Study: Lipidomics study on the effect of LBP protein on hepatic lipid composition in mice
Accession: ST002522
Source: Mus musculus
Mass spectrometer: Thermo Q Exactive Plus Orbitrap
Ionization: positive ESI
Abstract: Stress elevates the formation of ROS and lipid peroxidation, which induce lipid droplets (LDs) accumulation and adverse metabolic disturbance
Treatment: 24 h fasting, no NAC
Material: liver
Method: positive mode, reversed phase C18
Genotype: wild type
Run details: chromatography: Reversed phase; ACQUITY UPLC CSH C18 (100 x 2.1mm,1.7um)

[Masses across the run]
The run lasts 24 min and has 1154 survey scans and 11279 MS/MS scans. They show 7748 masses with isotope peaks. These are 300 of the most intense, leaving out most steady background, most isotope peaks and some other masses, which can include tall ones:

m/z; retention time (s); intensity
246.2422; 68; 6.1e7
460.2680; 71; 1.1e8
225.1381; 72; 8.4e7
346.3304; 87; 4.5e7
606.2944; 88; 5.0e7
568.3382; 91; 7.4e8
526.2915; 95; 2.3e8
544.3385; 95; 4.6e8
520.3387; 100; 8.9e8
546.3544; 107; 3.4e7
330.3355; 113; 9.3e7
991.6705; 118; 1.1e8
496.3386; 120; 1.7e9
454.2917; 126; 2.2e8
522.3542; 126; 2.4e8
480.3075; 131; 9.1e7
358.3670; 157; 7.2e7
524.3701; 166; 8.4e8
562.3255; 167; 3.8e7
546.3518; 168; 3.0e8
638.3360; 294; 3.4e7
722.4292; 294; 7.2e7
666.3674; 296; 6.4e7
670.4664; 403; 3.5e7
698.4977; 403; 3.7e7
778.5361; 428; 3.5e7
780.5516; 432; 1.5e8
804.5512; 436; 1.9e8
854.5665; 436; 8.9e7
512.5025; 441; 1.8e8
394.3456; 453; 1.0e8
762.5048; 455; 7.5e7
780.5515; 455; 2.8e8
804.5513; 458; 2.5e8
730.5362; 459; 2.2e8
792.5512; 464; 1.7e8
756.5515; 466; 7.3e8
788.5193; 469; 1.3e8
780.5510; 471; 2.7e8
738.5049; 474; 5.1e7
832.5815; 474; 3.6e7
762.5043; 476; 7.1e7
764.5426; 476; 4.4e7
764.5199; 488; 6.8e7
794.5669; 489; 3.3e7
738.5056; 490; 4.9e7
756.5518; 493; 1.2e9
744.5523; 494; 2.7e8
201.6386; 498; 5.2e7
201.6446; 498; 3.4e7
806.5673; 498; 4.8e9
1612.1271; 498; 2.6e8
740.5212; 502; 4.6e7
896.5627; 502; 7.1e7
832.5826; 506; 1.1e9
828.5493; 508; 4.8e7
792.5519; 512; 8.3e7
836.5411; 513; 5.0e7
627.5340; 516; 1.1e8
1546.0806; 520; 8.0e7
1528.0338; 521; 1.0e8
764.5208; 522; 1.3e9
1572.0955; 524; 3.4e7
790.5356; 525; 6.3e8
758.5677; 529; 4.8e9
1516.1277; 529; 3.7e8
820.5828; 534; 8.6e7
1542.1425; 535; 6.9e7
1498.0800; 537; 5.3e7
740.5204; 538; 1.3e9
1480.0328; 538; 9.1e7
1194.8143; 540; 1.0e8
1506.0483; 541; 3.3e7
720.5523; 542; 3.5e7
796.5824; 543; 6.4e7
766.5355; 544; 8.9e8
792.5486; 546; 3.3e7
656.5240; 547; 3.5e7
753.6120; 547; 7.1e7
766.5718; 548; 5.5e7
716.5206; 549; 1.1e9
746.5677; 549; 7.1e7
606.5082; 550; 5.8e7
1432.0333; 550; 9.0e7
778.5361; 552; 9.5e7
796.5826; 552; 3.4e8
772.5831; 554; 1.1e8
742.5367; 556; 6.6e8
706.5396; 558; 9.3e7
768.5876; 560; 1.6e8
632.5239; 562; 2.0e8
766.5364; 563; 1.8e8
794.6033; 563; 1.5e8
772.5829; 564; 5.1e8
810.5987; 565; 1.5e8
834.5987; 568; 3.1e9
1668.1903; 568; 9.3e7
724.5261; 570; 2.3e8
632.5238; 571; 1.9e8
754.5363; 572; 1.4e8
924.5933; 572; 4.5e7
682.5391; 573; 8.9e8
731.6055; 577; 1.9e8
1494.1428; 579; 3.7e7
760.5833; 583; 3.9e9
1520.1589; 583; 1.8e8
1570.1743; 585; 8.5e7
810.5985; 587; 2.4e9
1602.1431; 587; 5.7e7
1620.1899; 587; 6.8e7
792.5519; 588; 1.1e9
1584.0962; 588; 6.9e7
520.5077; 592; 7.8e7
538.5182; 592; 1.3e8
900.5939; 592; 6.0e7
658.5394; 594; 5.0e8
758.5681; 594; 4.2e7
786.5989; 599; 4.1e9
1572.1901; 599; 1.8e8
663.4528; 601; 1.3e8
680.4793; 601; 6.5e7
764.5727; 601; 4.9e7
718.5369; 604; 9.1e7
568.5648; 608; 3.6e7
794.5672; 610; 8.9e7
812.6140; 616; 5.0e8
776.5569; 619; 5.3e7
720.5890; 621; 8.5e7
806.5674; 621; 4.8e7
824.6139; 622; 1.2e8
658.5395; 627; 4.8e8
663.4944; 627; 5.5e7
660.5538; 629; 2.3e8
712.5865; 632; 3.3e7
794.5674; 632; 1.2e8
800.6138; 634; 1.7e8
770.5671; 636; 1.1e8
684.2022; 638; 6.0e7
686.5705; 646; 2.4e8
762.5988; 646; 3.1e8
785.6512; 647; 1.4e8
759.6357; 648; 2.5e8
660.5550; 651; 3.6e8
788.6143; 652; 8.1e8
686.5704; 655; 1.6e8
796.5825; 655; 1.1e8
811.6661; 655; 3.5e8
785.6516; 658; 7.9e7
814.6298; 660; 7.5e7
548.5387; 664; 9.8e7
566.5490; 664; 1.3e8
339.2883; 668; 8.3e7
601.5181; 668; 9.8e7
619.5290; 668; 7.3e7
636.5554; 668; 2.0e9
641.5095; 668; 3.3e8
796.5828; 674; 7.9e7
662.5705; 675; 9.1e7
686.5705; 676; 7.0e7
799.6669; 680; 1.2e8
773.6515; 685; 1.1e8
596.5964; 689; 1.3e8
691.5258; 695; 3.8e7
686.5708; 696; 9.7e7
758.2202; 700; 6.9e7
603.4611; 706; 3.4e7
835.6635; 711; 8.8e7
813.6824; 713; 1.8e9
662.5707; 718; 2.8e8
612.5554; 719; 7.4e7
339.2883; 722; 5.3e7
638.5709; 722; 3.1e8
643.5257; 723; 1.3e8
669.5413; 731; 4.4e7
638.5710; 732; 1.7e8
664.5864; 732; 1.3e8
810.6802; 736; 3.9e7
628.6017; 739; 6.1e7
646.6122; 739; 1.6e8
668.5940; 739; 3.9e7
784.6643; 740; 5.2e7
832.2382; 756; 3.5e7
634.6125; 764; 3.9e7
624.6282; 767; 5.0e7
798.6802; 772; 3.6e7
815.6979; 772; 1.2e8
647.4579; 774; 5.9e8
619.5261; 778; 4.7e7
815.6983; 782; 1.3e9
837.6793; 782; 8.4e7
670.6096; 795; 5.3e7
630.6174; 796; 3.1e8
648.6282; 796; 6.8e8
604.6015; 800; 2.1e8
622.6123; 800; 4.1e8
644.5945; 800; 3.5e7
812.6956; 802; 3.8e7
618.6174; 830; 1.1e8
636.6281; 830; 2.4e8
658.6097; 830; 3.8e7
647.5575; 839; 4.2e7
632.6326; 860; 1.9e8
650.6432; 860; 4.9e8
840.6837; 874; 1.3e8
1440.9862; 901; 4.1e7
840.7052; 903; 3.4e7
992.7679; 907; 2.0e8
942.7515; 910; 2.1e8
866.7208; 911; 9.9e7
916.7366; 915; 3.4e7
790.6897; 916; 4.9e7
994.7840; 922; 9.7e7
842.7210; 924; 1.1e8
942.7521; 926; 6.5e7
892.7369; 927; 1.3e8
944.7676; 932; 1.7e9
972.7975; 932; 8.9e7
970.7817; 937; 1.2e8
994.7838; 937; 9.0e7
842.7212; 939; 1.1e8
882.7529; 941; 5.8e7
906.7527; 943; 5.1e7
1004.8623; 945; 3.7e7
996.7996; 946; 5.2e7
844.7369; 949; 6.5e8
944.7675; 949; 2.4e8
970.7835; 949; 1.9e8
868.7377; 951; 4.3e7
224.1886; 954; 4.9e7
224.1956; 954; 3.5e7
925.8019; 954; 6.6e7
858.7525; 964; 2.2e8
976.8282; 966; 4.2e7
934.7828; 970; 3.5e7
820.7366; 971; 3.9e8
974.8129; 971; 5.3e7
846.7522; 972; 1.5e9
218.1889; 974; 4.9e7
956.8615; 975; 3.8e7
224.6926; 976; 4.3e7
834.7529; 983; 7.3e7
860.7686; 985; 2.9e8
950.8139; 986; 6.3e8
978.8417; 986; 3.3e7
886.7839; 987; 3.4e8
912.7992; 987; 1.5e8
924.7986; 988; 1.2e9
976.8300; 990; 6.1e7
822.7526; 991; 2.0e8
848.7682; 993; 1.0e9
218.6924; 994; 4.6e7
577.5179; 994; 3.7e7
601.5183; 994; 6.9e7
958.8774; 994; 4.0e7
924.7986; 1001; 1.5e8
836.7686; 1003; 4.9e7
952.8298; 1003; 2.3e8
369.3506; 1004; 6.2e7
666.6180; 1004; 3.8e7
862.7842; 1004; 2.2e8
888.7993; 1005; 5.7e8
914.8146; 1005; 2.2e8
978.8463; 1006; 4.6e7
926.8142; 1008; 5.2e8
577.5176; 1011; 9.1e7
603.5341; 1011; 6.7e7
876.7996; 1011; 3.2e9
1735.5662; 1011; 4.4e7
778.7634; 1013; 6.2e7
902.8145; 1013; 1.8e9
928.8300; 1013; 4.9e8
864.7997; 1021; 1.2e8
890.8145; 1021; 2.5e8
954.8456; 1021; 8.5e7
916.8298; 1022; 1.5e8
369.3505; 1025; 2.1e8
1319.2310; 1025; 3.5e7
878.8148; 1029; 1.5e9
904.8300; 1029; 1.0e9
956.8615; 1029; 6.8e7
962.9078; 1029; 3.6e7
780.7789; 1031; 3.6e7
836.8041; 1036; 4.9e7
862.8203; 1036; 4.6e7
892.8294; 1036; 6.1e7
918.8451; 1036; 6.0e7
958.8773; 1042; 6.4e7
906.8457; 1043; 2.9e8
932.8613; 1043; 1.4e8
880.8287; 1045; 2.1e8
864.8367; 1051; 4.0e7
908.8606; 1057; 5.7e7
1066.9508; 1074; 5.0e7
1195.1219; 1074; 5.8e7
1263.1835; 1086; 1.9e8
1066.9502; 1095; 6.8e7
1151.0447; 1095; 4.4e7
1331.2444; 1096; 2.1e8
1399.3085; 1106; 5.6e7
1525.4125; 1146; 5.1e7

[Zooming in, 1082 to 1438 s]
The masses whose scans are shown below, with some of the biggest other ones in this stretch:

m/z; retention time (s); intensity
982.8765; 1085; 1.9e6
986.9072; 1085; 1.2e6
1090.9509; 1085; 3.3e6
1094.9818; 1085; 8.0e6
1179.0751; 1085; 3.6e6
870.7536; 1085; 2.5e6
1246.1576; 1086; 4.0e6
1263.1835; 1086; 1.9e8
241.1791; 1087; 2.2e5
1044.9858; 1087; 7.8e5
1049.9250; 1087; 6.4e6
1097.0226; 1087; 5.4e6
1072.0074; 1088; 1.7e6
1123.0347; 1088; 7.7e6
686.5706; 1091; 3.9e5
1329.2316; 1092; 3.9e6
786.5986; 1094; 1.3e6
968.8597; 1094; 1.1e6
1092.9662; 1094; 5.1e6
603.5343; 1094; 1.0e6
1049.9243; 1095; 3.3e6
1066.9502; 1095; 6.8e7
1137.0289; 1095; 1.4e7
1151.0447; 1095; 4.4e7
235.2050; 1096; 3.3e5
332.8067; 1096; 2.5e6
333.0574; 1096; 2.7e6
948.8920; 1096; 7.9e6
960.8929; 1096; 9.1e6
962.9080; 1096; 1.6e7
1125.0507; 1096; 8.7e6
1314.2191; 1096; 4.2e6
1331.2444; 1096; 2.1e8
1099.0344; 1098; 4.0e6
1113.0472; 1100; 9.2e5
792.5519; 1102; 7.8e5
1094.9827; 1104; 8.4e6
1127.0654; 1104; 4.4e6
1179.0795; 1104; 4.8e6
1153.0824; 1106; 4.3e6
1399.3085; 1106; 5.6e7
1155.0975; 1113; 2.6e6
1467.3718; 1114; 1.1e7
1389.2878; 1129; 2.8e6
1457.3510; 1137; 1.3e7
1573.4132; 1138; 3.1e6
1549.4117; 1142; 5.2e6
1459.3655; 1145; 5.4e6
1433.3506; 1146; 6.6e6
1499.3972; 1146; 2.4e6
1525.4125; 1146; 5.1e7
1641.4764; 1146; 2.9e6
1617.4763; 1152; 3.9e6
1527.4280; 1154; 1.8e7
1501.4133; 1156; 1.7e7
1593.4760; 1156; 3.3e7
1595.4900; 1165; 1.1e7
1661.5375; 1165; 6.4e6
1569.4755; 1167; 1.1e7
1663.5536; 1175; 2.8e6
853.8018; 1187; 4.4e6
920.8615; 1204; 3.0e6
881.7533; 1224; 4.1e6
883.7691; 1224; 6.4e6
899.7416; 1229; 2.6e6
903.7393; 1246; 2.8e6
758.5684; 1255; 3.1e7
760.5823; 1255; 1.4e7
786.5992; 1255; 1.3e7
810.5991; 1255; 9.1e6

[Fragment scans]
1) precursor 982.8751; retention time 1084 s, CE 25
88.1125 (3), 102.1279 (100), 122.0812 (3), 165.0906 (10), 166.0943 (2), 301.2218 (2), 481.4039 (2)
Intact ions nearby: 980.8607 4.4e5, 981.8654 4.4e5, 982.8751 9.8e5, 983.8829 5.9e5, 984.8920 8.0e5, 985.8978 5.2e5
Ion formula C61H117NNaO6+; adduct and structure open. This ion alone may not settle the call. Estimated probability 0.97.
Assigned peaks:
- 102.1279 = C6H16N+
- 165.0906 = C10H13O2+

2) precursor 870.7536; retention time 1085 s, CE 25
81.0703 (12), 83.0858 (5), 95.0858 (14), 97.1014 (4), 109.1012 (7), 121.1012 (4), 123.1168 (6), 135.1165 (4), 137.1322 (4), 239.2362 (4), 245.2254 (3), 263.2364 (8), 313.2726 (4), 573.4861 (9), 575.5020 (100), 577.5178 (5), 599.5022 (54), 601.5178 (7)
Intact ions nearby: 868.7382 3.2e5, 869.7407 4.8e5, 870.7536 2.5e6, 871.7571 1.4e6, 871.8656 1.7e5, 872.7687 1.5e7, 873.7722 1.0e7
Ion formula probably C55H100NO6+.
Assigned peaks:
- 81.0703 = C6H9+
- 83.0858 = C6H11+
- 95.0858 = C7H11+
- 109.1012 = C8H13+
- 121.1012 = C9H13+
- 123.1168 = C9H15+
- 135.1165 = C10H15+
- 263.2364 = C18H31O+
- 573.4861 = C37H65O4+
- 575.5020 = C37H67O4+
- 577.5178 = C37H69O4+
- 599.5022 = C39H67O4+
- 601.5178 = C39H69O4+

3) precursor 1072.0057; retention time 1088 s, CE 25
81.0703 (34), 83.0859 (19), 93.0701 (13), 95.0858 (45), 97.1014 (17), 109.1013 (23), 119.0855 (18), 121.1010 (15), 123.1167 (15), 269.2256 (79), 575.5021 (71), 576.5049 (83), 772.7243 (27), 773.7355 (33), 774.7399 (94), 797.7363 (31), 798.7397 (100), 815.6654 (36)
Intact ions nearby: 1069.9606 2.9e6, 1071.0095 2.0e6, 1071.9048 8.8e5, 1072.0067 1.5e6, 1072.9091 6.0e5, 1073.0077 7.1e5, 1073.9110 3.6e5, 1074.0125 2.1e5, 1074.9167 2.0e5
Ion formula probably C69H132NO6+. What was isolated is the M+1 isotope of that ion.

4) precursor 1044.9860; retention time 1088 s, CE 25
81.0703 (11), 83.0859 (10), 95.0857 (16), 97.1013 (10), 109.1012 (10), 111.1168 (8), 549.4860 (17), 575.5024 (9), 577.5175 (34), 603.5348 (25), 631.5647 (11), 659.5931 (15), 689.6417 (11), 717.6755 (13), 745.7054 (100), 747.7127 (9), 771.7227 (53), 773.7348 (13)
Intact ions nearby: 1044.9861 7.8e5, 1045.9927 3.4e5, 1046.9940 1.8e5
Ion formula C67H130NO6+; adduct and structure open. Estimated probability 0.99. Class: Glycerolipids.
Assigned peaks:
- 81.0703 = C6H9+
- 83.0859 = C6H11+
- 95.0857 = C7H11+
- 97.1013 = C7H13+
- 109.1012 = C8H13+
- 111.1168 = C8H15+
- 575.5024 = C37H67O4+
- 577.5175 = C37H69O4+
- 603.5348 = C39H71O4+
- 631.5647 = C41H75O4+
- 717.6755 = C47H89O4+
- 745.7054 = C49H93O4+
- 771.7227 = C51H95O4+

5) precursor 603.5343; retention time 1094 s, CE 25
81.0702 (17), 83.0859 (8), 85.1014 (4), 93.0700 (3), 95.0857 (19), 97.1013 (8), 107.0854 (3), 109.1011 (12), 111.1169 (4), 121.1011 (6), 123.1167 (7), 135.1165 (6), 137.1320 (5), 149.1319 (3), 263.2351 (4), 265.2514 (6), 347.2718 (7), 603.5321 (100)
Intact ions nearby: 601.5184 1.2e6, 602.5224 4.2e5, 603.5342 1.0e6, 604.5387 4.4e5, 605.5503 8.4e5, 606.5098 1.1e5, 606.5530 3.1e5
C39H71O4+; most likely C39H72O5 as [M+H-H2O]+. No structure assigned. Estimated probability 0.87. Class: Glycerolipids.
Assigned peaks:
- 81.0702 = C6H9+
- 83.0859 = C6H11+
- 85.1014 = C6H13+
- 93.0700 = C7H9+
- 95.0857 = C7H11+
- 97.1013 = C7H13+
- 107.0854 = C8H11+
- 109.1011 = C8H13+
- 111.1169 = C8H15+
- 121.1011 = C9H13+
- 123.1167 = C9H15+
- 135.1165 = C10H15+
- 137.1320 = C10H17+
- 149.1319 = C11H17+
- 603.5321 = C39H71O4+ (precursor)

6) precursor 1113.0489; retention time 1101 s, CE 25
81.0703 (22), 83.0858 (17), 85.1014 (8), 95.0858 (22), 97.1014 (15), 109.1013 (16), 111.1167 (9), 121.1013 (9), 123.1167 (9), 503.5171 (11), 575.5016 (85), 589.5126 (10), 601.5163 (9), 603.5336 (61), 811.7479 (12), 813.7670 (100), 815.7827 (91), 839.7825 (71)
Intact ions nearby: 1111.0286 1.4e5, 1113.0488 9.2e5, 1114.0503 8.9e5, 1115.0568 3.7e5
C72H138NO6+; most likely C72H134O6 as [M+NH4]+. No structure assigned. Estimated probability 0.96. Class: Glycerolipids.
Assigned peaks:
- 81.0703 = C6H9+
- 83.0858 = C6H11+
- 85.1014 = C6H13+
- 95.0858 = C7H11+
- 97.1014 = C7H13+
- 109.1013 = C8H13+
- 111.1167 = C8H15+
- 121.1013 = C9H13+
- 123.1167 = C9H15+
- 503.5171 = C35H67O+
- 813.7670 = C54H101O4+
- 815.7827 = C54H103O4+
- 839.7825 = C56H103O4+

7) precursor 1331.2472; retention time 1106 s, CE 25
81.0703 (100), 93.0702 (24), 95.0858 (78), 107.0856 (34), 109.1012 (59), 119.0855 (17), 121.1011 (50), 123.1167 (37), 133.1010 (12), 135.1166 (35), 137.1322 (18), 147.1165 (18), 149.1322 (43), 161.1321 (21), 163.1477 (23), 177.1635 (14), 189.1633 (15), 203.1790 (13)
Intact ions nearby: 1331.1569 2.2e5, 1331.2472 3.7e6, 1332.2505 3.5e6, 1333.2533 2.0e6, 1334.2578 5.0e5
Fragments with one fitting formula: 163.1477 C12H19+, 161.1321 C12H17+, 149.1322 C11H17+, 147.1165 C11H15+, 137.1322 C10H17+, 135.1166 C10H15+, 133.1010 C10H13+, 123.1167 C9H15+, 121.1011 C9H13+, 119.0855 C9H11+, 109.1012 C8H13+, 107.0856 C8H11+, 95.0858 C7H11+, 93.0702 C7H9+, 81.0703 C6H9+. No confident formula. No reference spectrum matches.

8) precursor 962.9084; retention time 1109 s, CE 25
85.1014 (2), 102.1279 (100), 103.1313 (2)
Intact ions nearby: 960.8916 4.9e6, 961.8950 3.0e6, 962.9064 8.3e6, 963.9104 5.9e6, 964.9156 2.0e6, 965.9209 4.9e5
Ion formula probably C61H120NO6+. Estimated probability 0.85.

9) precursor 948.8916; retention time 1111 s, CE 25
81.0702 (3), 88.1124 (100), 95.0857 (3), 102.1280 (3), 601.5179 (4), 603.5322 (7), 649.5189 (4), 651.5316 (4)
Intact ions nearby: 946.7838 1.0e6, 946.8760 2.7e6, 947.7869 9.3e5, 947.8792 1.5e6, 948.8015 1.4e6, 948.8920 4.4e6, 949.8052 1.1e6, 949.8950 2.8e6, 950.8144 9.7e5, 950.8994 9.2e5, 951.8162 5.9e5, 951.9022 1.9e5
Ion formula probably C60H118NO6+. A better scan would help confirm this. Estimated probability 0.83.

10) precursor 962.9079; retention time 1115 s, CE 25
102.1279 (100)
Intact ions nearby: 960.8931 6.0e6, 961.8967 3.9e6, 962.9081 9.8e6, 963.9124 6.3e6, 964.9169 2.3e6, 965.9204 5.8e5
Ion formula probably C61H120NO6+. Estimated probability 0.85.

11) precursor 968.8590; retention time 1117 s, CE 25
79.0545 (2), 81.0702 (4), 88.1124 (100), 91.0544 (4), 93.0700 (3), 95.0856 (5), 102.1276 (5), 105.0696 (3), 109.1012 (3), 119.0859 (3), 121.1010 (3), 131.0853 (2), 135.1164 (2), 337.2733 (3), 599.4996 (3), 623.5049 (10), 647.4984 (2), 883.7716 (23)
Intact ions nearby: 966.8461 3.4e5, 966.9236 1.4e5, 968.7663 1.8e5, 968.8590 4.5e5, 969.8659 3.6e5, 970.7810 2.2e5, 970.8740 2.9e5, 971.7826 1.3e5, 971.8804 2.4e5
Ion formula probably C60H115NNaO6+. This ion alone may not settle the call. Estimated probability 0.76.
Assigned peaks:
- 88.1124 = C5H14N+
- 91.0544 = C7H7+
- 95.0856 = C7H11+
- 102.1276 = C6H16N+
- 883.7716 = C55H104NaO6+ (loss of C5H11N)

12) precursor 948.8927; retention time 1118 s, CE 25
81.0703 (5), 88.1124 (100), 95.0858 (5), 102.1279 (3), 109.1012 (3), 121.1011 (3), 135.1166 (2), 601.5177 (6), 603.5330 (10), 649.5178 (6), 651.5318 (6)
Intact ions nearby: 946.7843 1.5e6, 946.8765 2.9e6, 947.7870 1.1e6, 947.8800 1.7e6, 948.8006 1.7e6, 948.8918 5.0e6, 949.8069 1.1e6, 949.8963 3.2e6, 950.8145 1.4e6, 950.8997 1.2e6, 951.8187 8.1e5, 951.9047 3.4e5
Ion formula probably C60H118NO6+. A better scan would help confirm this. Estimated probability 0.70.
Assigned peaks:
- 81.0703 = C6H9+
- 95.0858 = C7H11+

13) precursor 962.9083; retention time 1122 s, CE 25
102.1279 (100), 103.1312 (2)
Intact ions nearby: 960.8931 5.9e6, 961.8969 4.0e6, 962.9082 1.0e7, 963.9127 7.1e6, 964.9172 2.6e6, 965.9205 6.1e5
Ion formula probably C61H120NO6+. Estimated probability 0.85.

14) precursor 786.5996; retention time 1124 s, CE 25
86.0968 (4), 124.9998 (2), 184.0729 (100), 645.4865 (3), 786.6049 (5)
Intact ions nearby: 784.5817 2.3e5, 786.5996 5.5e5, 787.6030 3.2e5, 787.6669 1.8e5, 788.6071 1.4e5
PC 36:2, C44H84NO8P, [M+H]+; phosphatidylcholine by its class-specific fragments.
Assigned peaks:
- 86.0968 = C5H12N+
- 184.0729 = C5H15NO4P+
- 786.6049 = C44H85NO8P+ (precursor)

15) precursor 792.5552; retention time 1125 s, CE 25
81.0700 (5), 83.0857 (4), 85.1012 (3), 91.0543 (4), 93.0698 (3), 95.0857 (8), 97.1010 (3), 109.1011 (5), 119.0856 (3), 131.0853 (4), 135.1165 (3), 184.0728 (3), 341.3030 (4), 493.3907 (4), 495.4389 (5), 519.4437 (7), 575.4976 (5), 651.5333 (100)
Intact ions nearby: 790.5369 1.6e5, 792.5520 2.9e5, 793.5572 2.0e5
phosphatidylethanolamine; PE 40:6; C45H78NO8P; [M+H]+.
Assigned peaks:
- 81.0700 = C6H9+
- 95.0857 = C7H11+
- 109.1011 = C8H13+
- 131.0853 = C10H11+

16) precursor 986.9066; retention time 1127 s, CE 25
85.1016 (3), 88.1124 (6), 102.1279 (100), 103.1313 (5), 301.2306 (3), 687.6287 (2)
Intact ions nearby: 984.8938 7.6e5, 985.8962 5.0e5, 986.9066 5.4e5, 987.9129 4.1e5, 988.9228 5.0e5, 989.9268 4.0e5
Ion formula probably C63H120NO6+. Estimated probability 0.79. Class: Glycerolipids.

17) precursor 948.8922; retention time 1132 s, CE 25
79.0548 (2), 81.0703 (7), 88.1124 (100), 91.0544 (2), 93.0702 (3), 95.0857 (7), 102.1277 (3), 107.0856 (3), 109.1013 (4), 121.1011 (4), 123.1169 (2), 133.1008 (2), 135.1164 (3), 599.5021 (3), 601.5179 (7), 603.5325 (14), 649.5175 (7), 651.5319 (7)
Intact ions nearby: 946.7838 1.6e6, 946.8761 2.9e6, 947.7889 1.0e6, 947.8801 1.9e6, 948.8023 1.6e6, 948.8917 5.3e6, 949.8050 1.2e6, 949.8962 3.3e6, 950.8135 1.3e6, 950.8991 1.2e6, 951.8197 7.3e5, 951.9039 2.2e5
Ion formula probably C60H118NO6+. A better scan would help confirm this. Estimated probability 0.88.
Assigned peaks:
- 81.0703 = C6H9+
- 95.0857 = C7H11+
- 109.1013 = C8H13+
- 121.1011 = C9H13+

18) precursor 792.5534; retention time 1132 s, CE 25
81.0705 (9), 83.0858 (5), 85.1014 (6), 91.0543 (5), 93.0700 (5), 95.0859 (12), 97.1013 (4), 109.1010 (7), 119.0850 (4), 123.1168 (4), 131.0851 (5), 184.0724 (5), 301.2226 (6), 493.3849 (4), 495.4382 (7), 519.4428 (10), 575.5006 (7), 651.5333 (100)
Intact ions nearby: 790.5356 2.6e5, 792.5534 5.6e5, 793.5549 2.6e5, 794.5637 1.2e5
Ion formula C45H79NO8P+; adduct and structure open.

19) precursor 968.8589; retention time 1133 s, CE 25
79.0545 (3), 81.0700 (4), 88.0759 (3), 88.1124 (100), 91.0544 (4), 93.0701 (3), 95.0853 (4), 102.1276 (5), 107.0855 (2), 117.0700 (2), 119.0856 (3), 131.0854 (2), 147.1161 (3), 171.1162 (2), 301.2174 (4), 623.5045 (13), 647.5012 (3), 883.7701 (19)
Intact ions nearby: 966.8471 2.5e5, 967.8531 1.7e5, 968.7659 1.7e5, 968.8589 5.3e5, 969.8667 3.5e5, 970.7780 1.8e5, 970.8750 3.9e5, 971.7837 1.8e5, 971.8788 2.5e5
Ion formula probably C60H115NNaO6+. This ion alone may not settle the call. Estimated probability 0.77.
Assigned peaks:
- 81.0700 = C6H9+
- 88.1124 = C5H14N+
- 102.1276 = C6H16N+
- 301.2174 = C20H29O2+
- 883.7701 = C55H104NaO6+ (loss of C5H11N)

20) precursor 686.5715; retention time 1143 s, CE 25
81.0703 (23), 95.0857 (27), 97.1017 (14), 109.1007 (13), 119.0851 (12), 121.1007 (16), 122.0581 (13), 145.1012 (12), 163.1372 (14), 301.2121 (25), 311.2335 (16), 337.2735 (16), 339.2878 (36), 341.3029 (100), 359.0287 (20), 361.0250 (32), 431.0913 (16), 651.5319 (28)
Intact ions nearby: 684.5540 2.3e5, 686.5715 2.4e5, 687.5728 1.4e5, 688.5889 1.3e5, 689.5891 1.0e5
Ion formula probably C43H76NO5+.

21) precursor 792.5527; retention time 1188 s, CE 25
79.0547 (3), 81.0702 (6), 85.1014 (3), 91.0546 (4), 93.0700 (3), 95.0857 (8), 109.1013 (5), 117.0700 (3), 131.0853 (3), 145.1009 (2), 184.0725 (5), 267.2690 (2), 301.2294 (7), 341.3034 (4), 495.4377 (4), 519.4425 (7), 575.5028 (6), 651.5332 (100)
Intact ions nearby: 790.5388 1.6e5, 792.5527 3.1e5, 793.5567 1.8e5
phosphatidylethanolamine; PE 40:6; C45H78NO8P; [M+H]+.
Assigned peaks:
- 81.0702 = C6H9+
- 95.0857 = C7H11+
- 109.1013 = C8H13+
- 519.4425 = C33H59O4+
- 575.5028 = C37H67O4+

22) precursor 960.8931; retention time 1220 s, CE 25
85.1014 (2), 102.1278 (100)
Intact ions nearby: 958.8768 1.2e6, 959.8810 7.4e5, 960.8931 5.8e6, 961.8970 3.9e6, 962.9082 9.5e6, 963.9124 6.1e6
Ion formula probably C61H118NO6+. Estimated probability 0.59.

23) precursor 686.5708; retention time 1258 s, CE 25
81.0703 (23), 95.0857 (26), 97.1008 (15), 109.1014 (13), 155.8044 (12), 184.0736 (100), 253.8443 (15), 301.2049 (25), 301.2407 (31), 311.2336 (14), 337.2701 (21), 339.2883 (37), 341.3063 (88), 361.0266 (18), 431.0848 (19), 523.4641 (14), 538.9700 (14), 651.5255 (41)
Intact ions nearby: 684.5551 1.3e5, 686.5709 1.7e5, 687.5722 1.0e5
Fragments with one fitting formula: 109.1014 C8H13+, 97.1008 C7H13+, 95.0857 C7H11+, 81.0703 C6H9+. No confident formula. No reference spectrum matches.

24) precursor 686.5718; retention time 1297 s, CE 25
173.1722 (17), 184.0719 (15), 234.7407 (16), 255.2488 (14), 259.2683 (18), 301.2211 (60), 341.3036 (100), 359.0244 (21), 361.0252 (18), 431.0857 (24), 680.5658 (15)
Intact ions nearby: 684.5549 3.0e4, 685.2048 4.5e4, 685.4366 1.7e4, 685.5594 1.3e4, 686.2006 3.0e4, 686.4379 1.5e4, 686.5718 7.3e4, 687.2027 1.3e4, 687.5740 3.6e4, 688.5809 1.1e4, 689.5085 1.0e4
Ion formula probably C43H76NO5+. A better scan would help confirm this.

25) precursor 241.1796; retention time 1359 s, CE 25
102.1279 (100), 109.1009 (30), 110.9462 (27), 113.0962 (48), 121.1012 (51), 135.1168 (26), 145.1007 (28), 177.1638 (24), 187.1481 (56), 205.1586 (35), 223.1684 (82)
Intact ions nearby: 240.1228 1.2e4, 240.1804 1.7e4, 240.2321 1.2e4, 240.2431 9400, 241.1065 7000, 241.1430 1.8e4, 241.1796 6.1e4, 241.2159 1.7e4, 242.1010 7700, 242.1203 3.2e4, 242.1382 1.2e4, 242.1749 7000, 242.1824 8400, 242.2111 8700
Ion formula C14H25O3+; adduct and structure open. Estimated probability 0.99.
Assigned peaks:
- 109.1009 = C8H13+ (loss of C6H12O3)
- 113.0962 = C7H13O+ (loss of C7H12O2)
- 121.1012 = C9H13+ (loss of C5H12O3)
- 135.1168 = C10H15+ (loss of C4H10O3)
- 145.1007 = C11H13+
- 177.1638 = C13H21+ (loss of CH2O2 + H2O)
- 187.1481 = C14H19+ (loss of 3 H2O)
- 205.1586 = C14H21O+ (loss of 2 H2O)

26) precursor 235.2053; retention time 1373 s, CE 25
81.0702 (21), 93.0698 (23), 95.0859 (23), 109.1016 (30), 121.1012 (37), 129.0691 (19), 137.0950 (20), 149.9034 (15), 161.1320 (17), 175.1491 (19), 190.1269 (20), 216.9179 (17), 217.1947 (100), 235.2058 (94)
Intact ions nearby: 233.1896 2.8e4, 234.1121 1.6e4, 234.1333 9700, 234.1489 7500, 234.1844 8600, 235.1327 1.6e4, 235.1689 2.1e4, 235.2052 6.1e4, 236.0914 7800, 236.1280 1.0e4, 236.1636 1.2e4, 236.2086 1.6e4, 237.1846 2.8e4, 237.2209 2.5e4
Ion formula C16H27O+; adduct and structure open. Estimated probability 0.97.
Assigned peaks:
- 81.0702 = C6H9+ (loss of C10H18O)
- 93.0698 = C7H9+ (loss of C9H18O)
- 95.0859 = C7H11+ (loss of C9H16O)
- 109.1016 = C8H13+ (loss of C8H14O)
- 121.1012 = C9H13+ (loss of C7H14O)
- 161.1320 = C12H17+ (loss of C4H10O)
- 175.1491 = C13H19+ (loss of C3H8O)
- 217.1947 = C16H25+ (loss of H2O)
- 235.2058 = C16H27O+ (precursor)

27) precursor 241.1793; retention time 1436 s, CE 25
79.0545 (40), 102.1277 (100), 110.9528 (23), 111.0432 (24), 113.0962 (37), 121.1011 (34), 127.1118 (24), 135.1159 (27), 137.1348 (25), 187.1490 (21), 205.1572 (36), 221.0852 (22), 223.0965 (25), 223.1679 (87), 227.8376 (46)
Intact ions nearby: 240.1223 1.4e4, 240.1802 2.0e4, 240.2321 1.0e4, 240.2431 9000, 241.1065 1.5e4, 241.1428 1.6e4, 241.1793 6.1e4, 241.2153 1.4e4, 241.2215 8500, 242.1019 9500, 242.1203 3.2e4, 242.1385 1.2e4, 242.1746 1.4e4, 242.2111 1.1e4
Ion formula probably C14H25O3+.

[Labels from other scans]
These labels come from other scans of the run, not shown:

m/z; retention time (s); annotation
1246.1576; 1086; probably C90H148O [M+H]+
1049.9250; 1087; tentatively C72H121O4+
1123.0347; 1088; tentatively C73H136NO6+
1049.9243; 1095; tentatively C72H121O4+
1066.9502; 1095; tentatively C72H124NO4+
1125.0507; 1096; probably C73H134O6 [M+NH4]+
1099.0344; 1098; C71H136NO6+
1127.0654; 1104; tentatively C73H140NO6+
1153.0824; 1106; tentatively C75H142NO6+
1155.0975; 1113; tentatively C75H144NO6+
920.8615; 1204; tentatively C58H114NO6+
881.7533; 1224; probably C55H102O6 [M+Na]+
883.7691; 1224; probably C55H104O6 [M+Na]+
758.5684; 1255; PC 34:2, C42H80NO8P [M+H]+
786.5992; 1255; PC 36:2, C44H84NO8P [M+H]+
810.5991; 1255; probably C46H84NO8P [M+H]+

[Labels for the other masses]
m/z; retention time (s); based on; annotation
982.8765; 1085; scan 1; probably C61H117NNaO6+
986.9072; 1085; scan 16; tentatively C63H120NO6+
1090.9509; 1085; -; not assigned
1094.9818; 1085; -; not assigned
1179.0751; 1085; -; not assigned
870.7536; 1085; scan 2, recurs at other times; tentatively C55H100NO6+ (perhaps background, or a peak's tail)
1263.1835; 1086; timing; probably [M+NH4]+ of the molecule that gives 1246.1576 (C90H148O)
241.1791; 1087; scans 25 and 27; C14H25O3+
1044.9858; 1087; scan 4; C67H130NO6+
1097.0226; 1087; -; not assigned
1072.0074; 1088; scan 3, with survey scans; probably an isotope peak of 1071.0082
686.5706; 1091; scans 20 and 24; tentatively C43H76NO5+
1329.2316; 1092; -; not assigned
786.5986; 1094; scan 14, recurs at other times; PC 36:2, C44H84NO8P [M+H]+ (perhaps background, or a peak's tail)
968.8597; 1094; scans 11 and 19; tentatively C60H115NNaO6+
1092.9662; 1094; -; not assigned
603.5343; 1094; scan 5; probably C39H72O5 [M+H-H2O]+
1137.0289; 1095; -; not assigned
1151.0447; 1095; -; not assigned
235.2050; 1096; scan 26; C16H27O+
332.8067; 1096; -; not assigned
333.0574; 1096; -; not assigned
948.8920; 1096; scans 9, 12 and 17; tentatively C60H118NO6+
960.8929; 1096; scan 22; tentatively C61H118NO6+
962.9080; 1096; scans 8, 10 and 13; tentatively C61H120NO6+
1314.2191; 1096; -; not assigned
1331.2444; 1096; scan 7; not assigned
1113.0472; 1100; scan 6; probably C72H134O6 [M+NH4]+
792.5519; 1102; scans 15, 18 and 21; PE 40:6, C45H78NO8P [M+H]+
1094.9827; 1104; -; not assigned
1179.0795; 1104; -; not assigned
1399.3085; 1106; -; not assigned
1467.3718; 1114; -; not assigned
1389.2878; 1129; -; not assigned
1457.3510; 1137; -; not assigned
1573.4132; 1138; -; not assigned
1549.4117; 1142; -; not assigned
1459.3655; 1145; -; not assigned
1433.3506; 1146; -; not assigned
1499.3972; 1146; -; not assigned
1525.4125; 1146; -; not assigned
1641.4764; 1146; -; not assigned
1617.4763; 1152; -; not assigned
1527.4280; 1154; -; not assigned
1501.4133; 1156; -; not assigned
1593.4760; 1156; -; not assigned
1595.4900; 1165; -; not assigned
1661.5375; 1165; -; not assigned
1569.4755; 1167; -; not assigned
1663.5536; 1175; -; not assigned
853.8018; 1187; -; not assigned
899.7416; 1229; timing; probably [M+K]+ of the molecule that gives 883.7691 (C55H104O6)
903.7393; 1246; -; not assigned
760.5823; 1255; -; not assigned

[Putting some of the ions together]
- At 1086 s, 2 masses probably come from one molecule, C90H148O: 1246.1576 [M+H]+ and 1263.1835 [M+NH4]+.
- At 1224 s, 2 masses probably come from one molecule, C55H104O6: 883.7691 [M+Na]+ and 899.7416 [M+K]+.